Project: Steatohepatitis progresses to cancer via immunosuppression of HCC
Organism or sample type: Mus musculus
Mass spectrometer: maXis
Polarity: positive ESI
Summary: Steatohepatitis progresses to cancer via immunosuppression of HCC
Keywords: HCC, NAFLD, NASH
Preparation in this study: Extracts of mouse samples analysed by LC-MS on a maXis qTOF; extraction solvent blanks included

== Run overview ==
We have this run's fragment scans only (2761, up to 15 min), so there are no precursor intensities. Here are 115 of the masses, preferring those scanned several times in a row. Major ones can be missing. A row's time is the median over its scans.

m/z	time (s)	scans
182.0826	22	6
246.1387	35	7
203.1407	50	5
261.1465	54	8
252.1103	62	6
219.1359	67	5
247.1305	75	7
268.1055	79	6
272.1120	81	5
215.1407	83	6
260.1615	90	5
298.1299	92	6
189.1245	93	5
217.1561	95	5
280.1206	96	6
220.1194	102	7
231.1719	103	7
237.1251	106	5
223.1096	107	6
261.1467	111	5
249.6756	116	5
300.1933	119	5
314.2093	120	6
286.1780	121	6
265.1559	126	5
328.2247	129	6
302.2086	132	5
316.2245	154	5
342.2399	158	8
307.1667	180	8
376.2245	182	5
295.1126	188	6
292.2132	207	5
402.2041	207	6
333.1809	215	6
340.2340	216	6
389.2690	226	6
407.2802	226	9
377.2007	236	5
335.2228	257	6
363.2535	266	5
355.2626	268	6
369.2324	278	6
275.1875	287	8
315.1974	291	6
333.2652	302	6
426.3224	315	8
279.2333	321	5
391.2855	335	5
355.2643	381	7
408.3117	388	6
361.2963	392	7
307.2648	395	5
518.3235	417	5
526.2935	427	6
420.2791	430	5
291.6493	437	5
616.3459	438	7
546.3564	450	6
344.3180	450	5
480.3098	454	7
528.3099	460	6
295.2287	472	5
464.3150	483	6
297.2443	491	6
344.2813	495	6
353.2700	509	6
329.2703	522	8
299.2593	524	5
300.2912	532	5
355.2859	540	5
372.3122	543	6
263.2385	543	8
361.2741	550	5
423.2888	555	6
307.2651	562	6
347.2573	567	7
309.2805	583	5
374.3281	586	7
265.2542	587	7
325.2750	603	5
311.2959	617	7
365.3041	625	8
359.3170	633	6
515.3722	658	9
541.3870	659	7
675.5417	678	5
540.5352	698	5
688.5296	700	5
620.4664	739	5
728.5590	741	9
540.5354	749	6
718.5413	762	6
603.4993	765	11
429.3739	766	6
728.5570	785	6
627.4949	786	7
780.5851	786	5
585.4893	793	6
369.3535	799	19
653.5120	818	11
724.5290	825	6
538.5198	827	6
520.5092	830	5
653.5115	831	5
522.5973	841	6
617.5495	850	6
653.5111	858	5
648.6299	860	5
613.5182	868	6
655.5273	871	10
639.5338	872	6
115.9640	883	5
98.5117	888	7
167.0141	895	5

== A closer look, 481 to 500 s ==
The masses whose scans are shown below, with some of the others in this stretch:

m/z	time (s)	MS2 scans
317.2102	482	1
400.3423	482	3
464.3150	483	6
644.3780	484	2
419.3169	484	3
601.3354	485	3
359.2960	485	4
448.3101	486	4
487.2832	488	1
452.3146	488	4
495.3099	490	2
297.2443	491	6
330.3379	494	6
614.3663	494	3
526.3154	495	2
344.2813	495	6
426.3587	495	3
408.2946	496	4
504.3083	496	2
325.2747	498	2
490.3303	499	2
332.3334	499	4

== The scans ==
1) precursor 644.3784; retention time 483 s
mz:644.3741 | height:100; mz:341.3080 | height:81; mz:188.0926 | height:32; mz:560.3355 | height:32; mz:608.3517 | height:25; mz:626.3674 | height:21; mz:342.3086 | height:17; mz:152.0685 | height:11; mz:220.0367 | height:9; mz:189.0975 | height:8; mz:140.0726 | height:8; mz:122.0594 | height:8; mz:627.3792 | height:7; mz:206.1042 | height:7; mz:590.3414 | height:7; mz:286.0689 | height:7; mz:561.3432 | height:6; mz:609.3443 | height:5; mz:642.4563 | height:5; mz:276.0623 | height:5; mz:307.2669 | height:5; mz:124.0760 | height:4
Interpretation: C29H59NO12P+; most likely C29H58NO12P as [M+H]+. No structure assigned. Class: Glycerophospholipids.
Chance of each structure for C29H58NO12P [M+H]+:
0.32 CCCCCCCCCCCCCCCCCC(=O)OCC(O)COP(=O)(O)OCCNCC1(O)OCC(O)C(O)C1O
0.17 CCCCCCCCCCCCCCCCCC(=O)OC(CO)COP(=O)(O)OCCNCC1(O)OCC(O)C(O)C1O
0.51 other
Annotated peaks:
m/z 644.3741 C29H59NO12P+ precursor
m/z 626.3674 C29H57NO11P+ (H2O lost)
m/z 609.3443 C29H54O11P+ (H2O + NH3 lost)
m/z 561.3432 C25H54O11P+ (C4H5NO lost)
m/z 560.3355 C28H51NO8P+
m/z 341.3080 C21H41O3+
m/z 286.0689 C8H17NO8P+
m/z 276.0623 C10H15NO6P+
m/z 220.0367 C7H11NO5P+
m/z 206.1042 C8H16NO5+
m/z 188.0926 C8H14NO4+
m/z 124.0760 C7H10NO+
m/z 122.0594 C7H8NO+

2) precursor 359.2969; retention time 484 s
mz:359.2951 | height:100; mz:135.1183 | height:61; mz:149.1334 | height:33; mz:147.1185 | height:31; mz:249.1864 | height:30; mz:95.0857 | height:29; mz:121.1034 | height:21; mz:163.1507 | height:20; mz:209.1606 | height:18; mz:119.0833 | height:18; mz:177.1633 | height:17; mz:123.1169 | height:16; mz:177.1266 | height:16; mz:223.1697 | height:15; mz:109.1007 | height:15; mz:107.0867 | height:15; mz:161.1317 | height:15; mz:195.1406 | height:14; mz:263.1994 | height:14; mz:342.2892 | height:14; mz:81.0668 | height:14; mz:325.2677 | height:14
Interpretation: [M+H-H2O]+ of C24H40O3; probably Lithocholic acid, CC(CCC(=O)O)C1CCC2C3CCC4CC(O)CCC4(C)C3CCC12C or a near isomer. Class: Steroids and steroid derivatives.
Chance of each structure:
0.27 Lithocholic acid, CC(CCC(=O)O)C1CCC2C3CCC4CC(O)CCC4(C)C3CCC12C as [M+H-H2O]+
0.09 5beta-Chol-2-en-24-oic Acid, CC(CCC(=O)O)C1CCC2C3CCC4CC=CCC4(C)C3CCC12C as [M+H]+
0.06 CC(CCC1CCC2C3C(O)CC4CCCCC4(C)C3CCC12C)C(=O)O as [M+H-H2O]+
0.05 CC(CCC1CCC2C3CCC4CC(O)CCC4(C)C3CCC12C)C(=O)O as [M+H-H2O]+
0.03 12beta-Hydroxy-5beta-cholan-24-oic Acid, CC(CCC(=O)O)C1CCC2C3CCC4CCCCC4(C)C3CC(O)C12C as [M+H-H2O]+
0.50 other
Annotated peaks:
m/z 359.2951 C24H39O2+ precursor
m/z 263.1994 C17H27O2+ (C7H12 lost)
m/z 249.1864 C16H25O2+
m/z 223.1697 C14H23O2+
m/z 177.1633 C13H21+
m/z 177.1266 C12H17O+
m/z 161.1317 C12H17+
m/z 149.1334 C11H17+
m/z 147.1185 C11H15+
m/z 135.1183 C10H15+
m/z 123.1169 C9H15+
m/z 109.1007 C8H13+
m/z 107.0867 C8H11+
m/z 95.0857 C7H11+

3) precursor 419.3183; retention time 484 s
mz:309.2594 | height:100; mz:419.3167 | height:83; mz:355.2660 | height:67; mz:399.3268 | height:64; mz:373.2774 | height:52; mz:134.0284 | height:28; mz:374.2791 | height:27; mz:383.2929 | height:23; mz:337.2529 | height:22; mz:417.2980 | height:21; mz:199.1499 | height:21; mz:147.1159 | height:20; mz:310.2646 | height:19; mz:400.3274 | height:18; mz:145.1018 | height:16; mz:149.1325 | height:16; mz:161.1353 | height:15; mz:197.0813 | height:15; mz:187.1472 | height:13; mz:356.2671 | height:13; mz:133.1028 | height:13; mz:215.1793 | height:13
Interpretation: C26H43O4+; most likely C26H42O4 as [M+H]+. No structure assigned. Class: Steroids and steroid derivatives.
Chance of each structure for C26H42O4 [M+H]+:
0.10 CCOC(=O)CCC(C)C1CCC2C3CCC4CC(O)CCC4(C)C3CC(=O)C12C (in silico)
0.90 other
Annotated peaks:
m/z 419.3167 C26H43O4+ precursor
m/z 383.2929 C26H39O2+ (2 H2O lost)
m/z 373.2774 C24H37O3+ (C2H6O lost)
m/z 355.2660 C24H35O2+
m/z 337.2529 C24H33O+
m/z 309.2594 C23H33+
m/z 215.1793 C16H23+
m/z 199.1499 C15H19+
m/z 197.0813 C10H13O4+
m/z 149.1325 C11H17+
m/z 145.1018 C11H13+
m/z 133.1028 C10H13+

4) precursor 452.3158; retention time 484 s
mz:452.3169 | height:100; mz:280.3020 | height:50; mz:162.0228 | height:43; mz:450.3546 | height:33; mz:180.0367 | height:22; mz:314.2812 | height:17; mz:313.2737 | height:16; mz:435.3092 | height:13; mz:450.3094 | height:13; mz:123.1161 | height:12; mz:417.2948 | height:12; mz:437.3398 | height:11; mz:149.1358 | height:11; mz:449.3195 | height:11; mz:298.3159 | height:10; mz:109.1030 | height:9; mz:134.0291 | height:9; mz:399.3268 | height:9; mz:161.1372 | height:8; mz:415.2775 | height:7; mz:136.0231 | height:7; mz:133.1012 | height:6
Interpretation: Ion formula probably C22H47NO6P+.

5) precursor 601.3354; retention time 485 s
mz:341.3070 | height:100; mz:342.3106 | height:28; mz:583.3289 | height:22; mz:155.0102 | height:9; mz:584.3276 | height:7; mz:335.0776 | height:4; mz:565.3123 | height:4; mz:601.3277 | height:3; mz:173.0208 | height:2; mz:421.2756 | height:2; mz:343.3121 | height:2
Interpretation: Probably LPI 18:0, C27H53O12P, as [M+H]+.
Annotated peaks:
m/z 583.3289 C27H52O11P+ (H2O lost)
m/z 341.3070 C21H41O3+
m/z 335.0776 C9H20O11P+
m/z 155.0102 C3H8O5P+

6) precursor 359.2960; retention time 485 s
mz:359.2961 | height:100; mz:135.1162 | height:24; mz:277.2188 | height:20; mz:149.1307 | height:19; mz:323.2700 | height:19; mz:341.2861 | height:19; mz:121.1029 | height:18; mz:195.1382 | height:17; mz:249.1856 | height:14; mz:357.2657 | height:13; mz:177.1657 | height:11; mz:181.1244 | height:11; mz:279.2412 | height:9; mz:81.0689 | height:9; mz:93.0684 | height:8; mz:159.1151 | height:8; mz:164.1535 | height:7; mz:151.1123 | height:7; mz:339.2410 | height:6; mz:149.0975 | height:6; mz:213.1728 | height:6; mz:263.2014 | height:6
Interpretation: Ion formula C24H39O2+; adduct and structure open.

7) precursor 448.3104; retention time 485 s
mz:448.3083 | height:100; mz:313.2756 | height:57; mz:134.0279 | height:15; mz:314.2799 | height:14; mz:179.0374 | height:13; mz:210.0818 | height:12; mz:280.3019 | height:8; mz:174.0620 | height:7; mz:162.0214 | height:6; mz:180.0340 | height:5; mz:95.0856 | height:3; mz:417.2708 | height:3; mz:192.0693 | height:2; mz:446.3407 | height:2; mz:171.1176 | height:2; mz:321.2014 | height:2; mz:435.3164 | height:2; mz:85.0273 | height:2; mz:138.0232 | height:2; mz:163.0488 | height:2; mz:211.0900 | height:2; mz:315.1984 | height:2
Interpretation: C23H46NO5S+; most likely C23H45NO5S as [M+H]+. No structure assigned. Class: Carboxylic acids and derivatives.
Annotated peaks:
m/z 448.3083 C23H46NO5S+ precursor
m/z 417.2708 C22H41O5S+ (CH5N lost)
m/z 313.2756 C19H37O3+
m/z 280.3019 C19H38N+
m/z 210.0818 C7H16NO4S+
m/z 192.0693 C7H14NO3S+
m/z 180.0340 C5H10NO4S+
m/z 179.0374 C6H11O4S+
m/z 171.1176 C13H15+
m/z 162.0214 C5H8NO3S+
m/z 134.0279 C4H8NO2S+
m/z 95.0856 C7H11+

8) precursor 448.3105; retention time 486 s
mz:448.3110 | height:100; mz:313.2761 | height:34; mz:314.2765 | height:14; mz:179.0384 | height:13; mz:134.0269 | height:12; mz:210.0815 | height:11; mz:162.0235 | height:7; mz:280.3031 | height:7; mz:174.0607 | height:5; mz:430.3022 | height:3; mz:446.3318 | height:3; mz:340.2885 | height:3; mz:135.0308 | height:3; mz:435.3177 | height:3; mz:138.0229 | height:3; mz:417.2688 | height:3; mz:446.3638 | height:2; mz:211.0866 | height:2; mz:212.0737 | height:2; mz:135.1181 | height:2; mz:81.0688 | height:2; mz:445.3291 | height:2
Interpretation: C23H46NO5S+; most likely C23H45NO5S as [M+H]+. No structure assigned.
Annotated peaks:
m/z 448.3110 C23H46NO5S+ precursor
m/z 430.3022 C23H44NO4S+ (H2O lost)
m/z 417.2688 C22H41O5S+ (CH5N lost)
m/z 313.2761 C19H37O3+
m/z 212.0737 C10H14NO2S+
m/z 210.0815 C7H16NO4S+
m/z 179.0384 C6H11O4S+
m/z 162.0235 C5H8NO3S+
m/z 138.0229 C3H8NO3S+
m/z 135.1181 C10H15+
m/z 134.0269 C4H8NO2S+

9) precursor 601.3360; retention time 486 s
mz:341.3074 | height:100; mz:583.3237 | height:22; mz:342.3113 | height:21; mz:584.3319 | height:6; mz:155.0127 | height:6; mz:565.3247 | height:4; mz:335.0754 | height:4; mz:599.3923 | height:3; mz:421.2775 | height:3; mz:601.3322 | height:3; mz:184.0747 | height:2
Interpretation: Probably LPI 18:0, C27H53O12P, as [M+H]+.
Annotated peaks:
m/z 601.3322 C27H54O12P+ precursor
m/z 583.3237 C27H52O11P+ (H2O lost)
m/z 341.3074 C21H41O3+

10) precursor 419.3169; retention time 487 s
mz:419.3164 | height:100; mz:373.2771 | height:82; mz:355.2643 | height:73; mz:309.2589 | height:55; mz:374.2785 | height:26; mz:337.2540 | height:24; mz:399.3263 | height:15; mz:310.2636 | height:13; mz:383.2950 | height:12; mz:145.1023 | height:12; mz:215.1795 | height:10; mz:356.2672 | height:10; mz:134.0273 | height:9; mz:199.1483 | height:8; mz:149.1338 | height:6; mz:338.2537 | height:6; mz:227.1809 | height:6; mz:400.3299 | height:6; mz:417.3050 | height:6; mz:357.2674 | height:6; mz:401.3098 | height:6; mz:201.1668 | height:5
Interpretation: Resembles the [M+H]+ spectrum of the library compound (CC(CCC(=O)OCCCCC(O)CO)C1CCC2C3CCC4CC(O)CCC4(C)C3CC(=O)C12C, m/z 507.3680); the precursor differs by -C4H8O2. Ion C26H43O4+, neutral C26H42O4. Treat the relationship as a lead only.
Annotated peaks:
m/z 419.3164 C26H43O4+ precursor
m/z 373.2771 C24H37O3+ (C2H6O lost)
m/z 355.2643 C24H35O2+
m/z 337.2540 C24H33O+
m/z 309.2589 C23H33+
m/z 227.1809 C17H23+
m/z 215.1795 C16H23+
m/z 199.1483 C15H19+
m/z 149.1338 C11H17+
m/z 145.1023 C11H13+

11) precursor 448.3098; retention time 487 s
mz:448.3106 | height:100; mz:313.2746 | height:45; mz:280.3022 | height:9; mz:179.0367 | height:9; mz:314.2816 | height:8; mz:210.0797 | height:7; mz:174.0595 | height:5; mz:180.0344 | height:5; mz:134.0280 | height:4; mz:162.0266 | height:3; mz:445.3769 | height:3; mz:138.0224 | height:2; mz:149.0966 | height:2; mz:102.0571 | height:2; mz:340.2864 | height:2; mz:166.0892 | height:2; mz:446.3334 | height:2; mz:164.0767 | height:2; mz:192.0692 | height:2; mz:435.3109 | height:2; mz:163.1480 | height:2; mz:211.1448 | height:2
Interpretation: C23H46NO5S+; most likely C23H45NO5S as [M+H]+. No structure assigned. Class: Carboxylic acids and derivatives. A better scan would help confirm this.
Annotated peaks:
m/z 448.3106 C23H46NO5S+ precursor
m/z 340.2864 C20H38NO3+
m/z 313.2746 C19H37O3+
m/z 280.3022 C19H38N+
m/z 210.0797 C7H16NO4S+
m/z 192.0692 C7H14NO3S+
m/z 180.0344 C5H10NO4S+
m/z 179.0367 C6H11O4S+
m/z 174.0595 C7H12NO2S+
m/z 166.0892 C6H16NO2S+
m/z 149.0966 C10H13O+
m/z 138.0224 C3H8NO3S+
m/z 134.0280 C4H8NO2S+

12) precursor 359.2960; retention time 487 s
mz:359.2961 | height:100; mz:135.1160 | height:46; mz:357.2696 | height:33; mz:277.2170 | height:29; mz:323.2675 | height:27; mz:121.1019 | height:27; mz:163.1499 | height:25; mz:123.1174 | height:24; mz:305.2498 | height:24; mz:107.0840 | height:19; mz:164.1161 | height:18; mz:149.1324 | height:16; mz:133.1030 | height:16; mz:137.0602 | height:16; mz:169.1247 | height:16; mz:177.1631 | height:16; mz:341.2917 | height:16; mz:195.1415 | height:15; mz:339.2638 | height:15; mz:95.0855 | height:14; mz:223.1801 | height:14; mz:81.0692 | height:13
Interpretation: Ion formula C24H39O2+; adduct and structure open.

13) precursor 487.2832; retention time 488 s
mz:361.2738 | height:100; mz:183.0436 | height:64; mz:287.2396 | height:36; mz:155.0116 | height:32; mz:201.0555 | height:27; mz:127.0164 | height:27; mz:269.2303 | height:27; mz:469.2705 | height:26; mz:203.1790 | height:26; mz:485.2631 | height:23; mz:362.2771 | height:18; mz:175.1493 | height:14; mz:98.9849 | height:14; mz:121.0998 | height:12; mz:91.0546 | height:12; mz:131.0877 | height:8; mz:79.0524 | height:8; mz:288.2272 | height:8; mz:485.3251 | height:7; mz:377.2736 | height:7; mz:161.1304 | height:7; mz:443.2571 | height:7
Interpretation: C25H44O7P+; most likely C25H43O7P as [M+H]+. No structure assigned.
Annotated peaks:
m/z 469.2705 C25H42O6P+ (H2O lost)
m/z 443.2571 C23H40O6P+ (C2H4O lost)
m/z 361.2738 C23H37O3+
m/z 287.2396 C20H31O+
m/z 203.1790 C15H23+
m/z 201.0555 C12H9O3+
m/z 175.1493 C13H19+
m/z 155.0116 C3H8O5P+
m/z 127.0164 C2H8O4P+
m/z 98.9849 H4O4P+
m/z 91.0546 C7H7+

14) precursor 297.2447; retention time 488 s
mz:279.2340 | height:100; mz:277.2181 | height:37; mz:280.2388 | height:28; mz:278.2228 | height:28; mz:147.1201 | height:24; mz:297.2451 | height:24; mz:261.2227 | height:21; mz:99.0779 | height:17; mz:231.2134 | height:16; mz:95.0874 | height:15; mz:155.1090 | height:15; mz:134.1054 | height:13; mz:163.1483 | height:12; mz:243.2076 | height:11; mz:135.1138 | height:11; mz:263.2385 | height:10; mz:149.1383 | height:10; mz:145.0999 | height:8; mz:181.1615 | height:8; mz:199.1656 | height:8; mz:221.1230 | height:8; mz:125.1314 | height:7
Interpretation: Ion formula C18H33O3+; adduct and structure open.

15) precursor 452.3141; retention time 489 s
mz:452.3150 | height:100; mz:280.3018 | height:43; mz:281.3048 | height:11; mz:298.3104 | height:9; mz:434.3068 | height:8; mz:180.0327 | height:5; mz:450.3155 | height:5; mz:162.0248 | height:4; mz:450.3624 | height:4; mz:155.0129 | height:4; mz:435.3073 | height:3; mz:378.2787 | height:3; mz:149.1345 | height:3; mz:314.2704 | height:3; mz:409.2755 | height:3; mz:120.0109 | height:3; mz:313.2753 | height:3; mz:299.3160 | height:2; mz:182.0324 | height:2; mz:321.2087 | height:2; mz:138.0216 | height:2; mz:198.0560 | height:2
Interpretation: Ion formula probably C22H47NO6P+. A better scan would help confirm this.
Annotated peaks:
m/z 452.3150 C22H47NO6P+ precursor
m/z 434.3068 C22H45NO5P+ (H2O lost)
m/z 409.2755 C20H42O6P+ (C2H5N lost)
m/z 378.2787 C19H41NO4P+ (C3H6O2 lost)
m/z 314.2704 C18H36NO3+
m/z 313.2753 C19H37O3+
m/z 298.3104 C19H40NO+
m/z 280.3018 C19H38N+

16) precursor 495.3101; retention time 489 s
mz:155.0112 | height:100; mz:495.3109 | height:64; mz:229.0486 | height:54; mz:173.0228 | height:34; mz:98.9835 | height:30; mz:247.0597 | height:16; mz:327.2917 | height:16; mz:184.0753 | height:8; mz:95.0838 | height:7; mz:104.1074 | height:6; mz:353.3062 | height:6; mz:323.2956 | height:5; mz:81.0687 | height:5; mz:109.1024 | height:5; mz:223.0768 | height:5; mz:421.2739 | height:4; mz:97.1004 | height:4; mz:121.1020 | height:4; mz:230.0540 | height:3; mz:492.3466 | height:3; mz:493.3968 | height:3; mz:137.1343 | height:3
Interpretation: C24H48O8P+; most likely C24H47O8P as [M+H]+. No structure assigned. Class: Glycerophospholipids.
Annotated peaks:
m/z 495.3109 C24H48O8P+ precursor
m/z 421.2739 C21H42O6P+ (C3H6O2 lost)
m/z 353.3062 C22H41O3+
m/z 327.2917 C20H39O3+
m/z 323.2956 C21H39O2+
m/z 155.0112 C3H8O5P+
m/z 109.1024 C8H13+
m/z 98.9835 H4O4P+

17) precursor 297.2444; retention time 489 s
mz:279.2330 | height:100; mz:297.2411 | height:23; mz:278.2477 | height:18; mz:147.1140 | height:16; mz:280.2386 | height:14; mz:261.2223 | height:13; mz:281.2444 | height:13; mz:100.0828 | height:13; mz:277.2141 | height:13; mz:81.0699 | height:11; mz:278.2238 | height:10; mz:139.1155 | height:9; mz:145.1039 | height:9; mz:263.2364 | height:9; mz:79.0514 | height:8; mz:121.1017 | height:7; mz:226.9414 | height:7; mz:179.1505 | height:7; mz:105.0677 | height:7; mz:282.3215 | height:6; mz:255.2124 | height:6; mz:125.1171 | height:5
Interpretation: Ion formula C18H33O3+; adduct and structure open.
Annotated peaks:
m/z 297.2411 C18H33O3+ precursor
m/z 279.2330 C18H31O2+ (H2O lost)
m/z 261.2223 C18H29O+ (2 H2O lost)
m/z 121.1017 C9H13+
m/z 81.0699 C6H9+

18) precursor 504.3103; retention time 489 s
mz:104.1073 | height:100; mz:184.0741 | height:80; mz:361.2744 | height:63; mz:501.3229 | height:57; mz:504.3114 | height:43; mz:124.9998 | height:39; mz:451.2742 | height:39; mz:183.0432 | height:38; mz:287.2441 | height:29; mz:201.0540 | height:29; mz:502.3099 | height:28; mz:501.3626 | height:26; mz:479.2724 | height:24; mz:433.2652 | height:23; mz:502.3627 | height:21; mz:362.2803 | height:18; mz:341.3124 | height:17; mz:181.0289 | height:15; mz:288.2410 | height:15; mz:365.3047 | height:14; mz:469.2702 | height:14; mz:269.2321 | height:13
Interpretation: Ion formula probably C23H48NNaO7P+. A better scan would help confirm this.
Annotated peaks:
m/z 504.3114 C23H48NNaO7P+ precursor
m/z 365.3047 C21H42NaO3+
m/z 104.1073 C5H14NO+

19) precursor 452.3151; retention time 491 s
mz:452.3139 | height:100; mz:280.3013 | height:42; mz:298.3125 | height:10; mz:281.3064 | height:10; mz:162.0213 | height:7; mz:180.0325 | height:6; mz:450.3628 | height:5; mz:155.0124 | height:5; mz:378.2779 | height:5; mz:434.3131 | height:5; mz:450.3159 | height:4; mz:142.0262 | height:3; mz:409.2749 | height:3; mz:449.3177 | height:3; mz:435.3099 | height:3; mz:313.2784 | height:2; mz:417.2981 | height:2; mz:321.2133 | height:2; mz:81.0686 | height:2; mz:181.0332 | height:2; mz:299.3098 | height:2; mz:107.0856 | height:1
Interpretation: C22H47NO6P+; most likely C22H46NO6P as [M+H]+. No structure assigned.
Annotated peaks:
m/z 452.3139 C22H47NO6P+ precursor
m/z 409.2749 C20H42O6P+ (C2H5N lost)
m/z 378.2779 C19H41NO4P+ (C3H6O2 lost)
m/z 298.3125 C19H40NO+
m/z 280.3013 C19H38N+
m/z 142.0262 C2H9NO4P+

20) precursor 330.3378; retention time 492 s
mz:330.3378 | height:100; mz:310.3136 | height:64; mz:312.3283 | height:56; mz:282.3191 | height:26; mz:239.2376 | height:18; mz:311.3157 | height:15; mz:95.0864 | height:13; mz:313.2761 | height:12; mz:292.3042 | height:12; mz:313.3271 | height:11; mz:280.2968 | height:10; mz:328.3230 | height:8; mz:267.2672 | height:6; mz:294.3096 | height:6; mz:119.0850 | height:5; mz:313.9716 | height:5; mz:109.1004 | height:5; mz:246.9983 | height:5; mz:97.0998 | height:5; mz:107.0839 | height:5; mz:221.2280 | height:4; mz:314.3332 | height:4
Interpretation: Ion formula C20H44NO2+; adduct and structure open.

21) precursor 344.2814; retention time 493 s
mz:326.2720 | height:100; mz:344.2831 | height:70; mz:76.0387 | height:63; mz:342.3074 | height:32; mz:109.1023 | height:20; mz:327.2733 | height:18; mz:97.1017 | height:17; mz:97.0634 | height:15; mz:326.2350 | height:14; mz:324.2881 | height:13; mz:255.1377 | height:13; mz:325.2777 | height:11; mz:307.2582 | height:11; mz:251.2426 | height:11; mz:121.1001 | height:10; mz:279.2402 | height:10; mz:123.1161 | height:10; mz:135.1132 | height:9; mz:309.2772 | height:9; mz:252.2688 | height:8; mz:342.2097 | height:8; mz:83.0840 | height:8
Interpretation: Ion formula C19H38NO4+; adduct and structure open.
Annotated peaks:
m/z 344.2831 C19H38NO4+ precursor
m/z 326.2720 C19H36NO3+ (H2O lost)
m/z 252.2688 C17H34N+ (C2H4O4 lost)
m/z 123.1161 C9H15+
m/z 109.1023 C8H13+
m/z 97.1017 C7H13+
m/z 76.0387 C2H6NO2+

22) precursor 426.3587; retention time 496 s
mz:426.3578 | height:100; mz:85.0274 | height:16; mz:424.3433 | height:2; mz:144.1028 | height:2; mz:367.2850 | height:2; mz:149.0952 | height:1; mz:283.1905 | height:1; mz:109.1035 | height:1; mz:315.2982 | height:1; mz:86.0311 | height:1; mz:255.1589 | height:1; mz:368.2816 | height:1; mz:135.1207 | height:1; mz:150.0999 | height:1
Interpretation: Fragments are those of a acylcarnitine. Mass fits CAR 18:1, C25H47NO4, as [M+H]+.
Annotated peaks:
m/z 426.3578 C25H48NO4+ precursor
m/z 367.2850 C22H39O4+ (C3H9N lost)
m/z 283.1905 C16H27O4+
m/z 144.1028 C7H14NO2+
m/z 85.0274 C4H5O2+

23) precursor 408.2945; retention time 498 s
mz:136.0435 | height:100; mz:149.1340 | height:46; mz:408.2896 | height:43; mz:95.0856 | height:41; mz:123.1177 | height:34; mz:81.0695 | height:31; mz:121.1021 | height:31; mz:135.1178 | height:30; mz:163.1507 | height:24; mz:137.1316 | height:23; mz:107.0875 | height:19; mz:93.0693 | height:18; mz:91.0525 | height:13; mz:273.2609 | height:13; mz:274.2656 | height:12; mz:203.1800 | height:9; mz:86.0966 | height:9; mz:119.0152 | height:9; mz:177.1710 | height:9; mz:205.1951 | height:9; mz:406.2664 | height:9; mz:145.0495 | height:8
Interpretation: C24H42NO2S+; most likely C24H41NO2S as [M+H]+. No structure assigned. Class: Prenol lipids.
Chance of each structure for C24H41NO2S [M+H]+:
0.33 COC(=O)C(N)CSCC=C(C)CCC=C(C)CCC=C(C)CCC=C(C)C
0.05 COC(=O)C(CS)NCC=C(C)CCC=C(C)CCC=C(C)CCC=C(C)C
0.03 COC(=O)C(N)CSC(C=C(C)CCC=C(C)C)CC=C(C)CCC=C(C)C
0.59 other
Annotated peaks:
m/z 408.2896 C24H42NO2S+ precursor
m/z 274.2656 C20H34+•
m/z 273.2609 C17H37S+
m/z 205.1951 C15H25+
m/z 203.1800 C15H23+
m/z 149.1340 C11H17+
m/z 136.0435 C4H10NO2S+
m/z 135.1178 C10H15+
m/z 123.1177 C9H15+
m/z 121.1021 C9H13+
m/z 95.0856 C7H11+
m/z 93.0693 C7H9+
m/z 86.0966 C5H12N+
m/z 81.0695 C6H9+

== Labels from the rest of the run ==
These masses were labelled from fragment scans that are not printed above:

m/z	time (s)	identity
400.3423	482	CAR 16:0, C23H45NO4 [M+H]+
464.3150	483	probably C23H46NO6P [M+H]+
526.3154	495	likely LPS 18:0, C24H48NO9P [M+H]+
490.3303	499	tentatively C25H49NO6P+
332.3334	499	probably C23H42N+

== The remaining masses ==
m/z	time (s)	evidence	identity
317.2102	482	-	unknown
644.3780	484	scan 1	probably C29H58NO12P [M+H]+
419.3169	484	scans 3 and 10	probably C26H42O4 [M+H]+
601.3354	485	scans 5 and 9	likely LPI 18:0, C27H53O12P [M+H]+
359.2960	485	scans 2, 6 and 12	likely Lithocholic acid or an isomer, C24H40O3 [M+H-H2O]+
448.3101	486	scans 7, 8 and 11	probably C23H45NO5S [M+H]+
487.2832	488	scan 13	probably C25H43O7P [M+H]+
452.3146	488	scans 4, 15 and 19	probably C22H46NO6P [M+H]+
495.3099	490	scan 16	probably C24H47O8P [M+H]+
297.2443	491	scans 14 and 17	probably C18H33O3+
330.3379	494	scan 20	probably C20H44NO2+
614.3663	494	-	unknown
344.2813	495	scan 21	C19H38NO4+
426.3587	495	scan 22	CAR 18:1, C25H47NO4 [M+H]+
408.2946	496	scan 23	probably C24H41NO2S [M+H]+
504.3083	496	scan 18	tentatively C23H48NNaO7P+
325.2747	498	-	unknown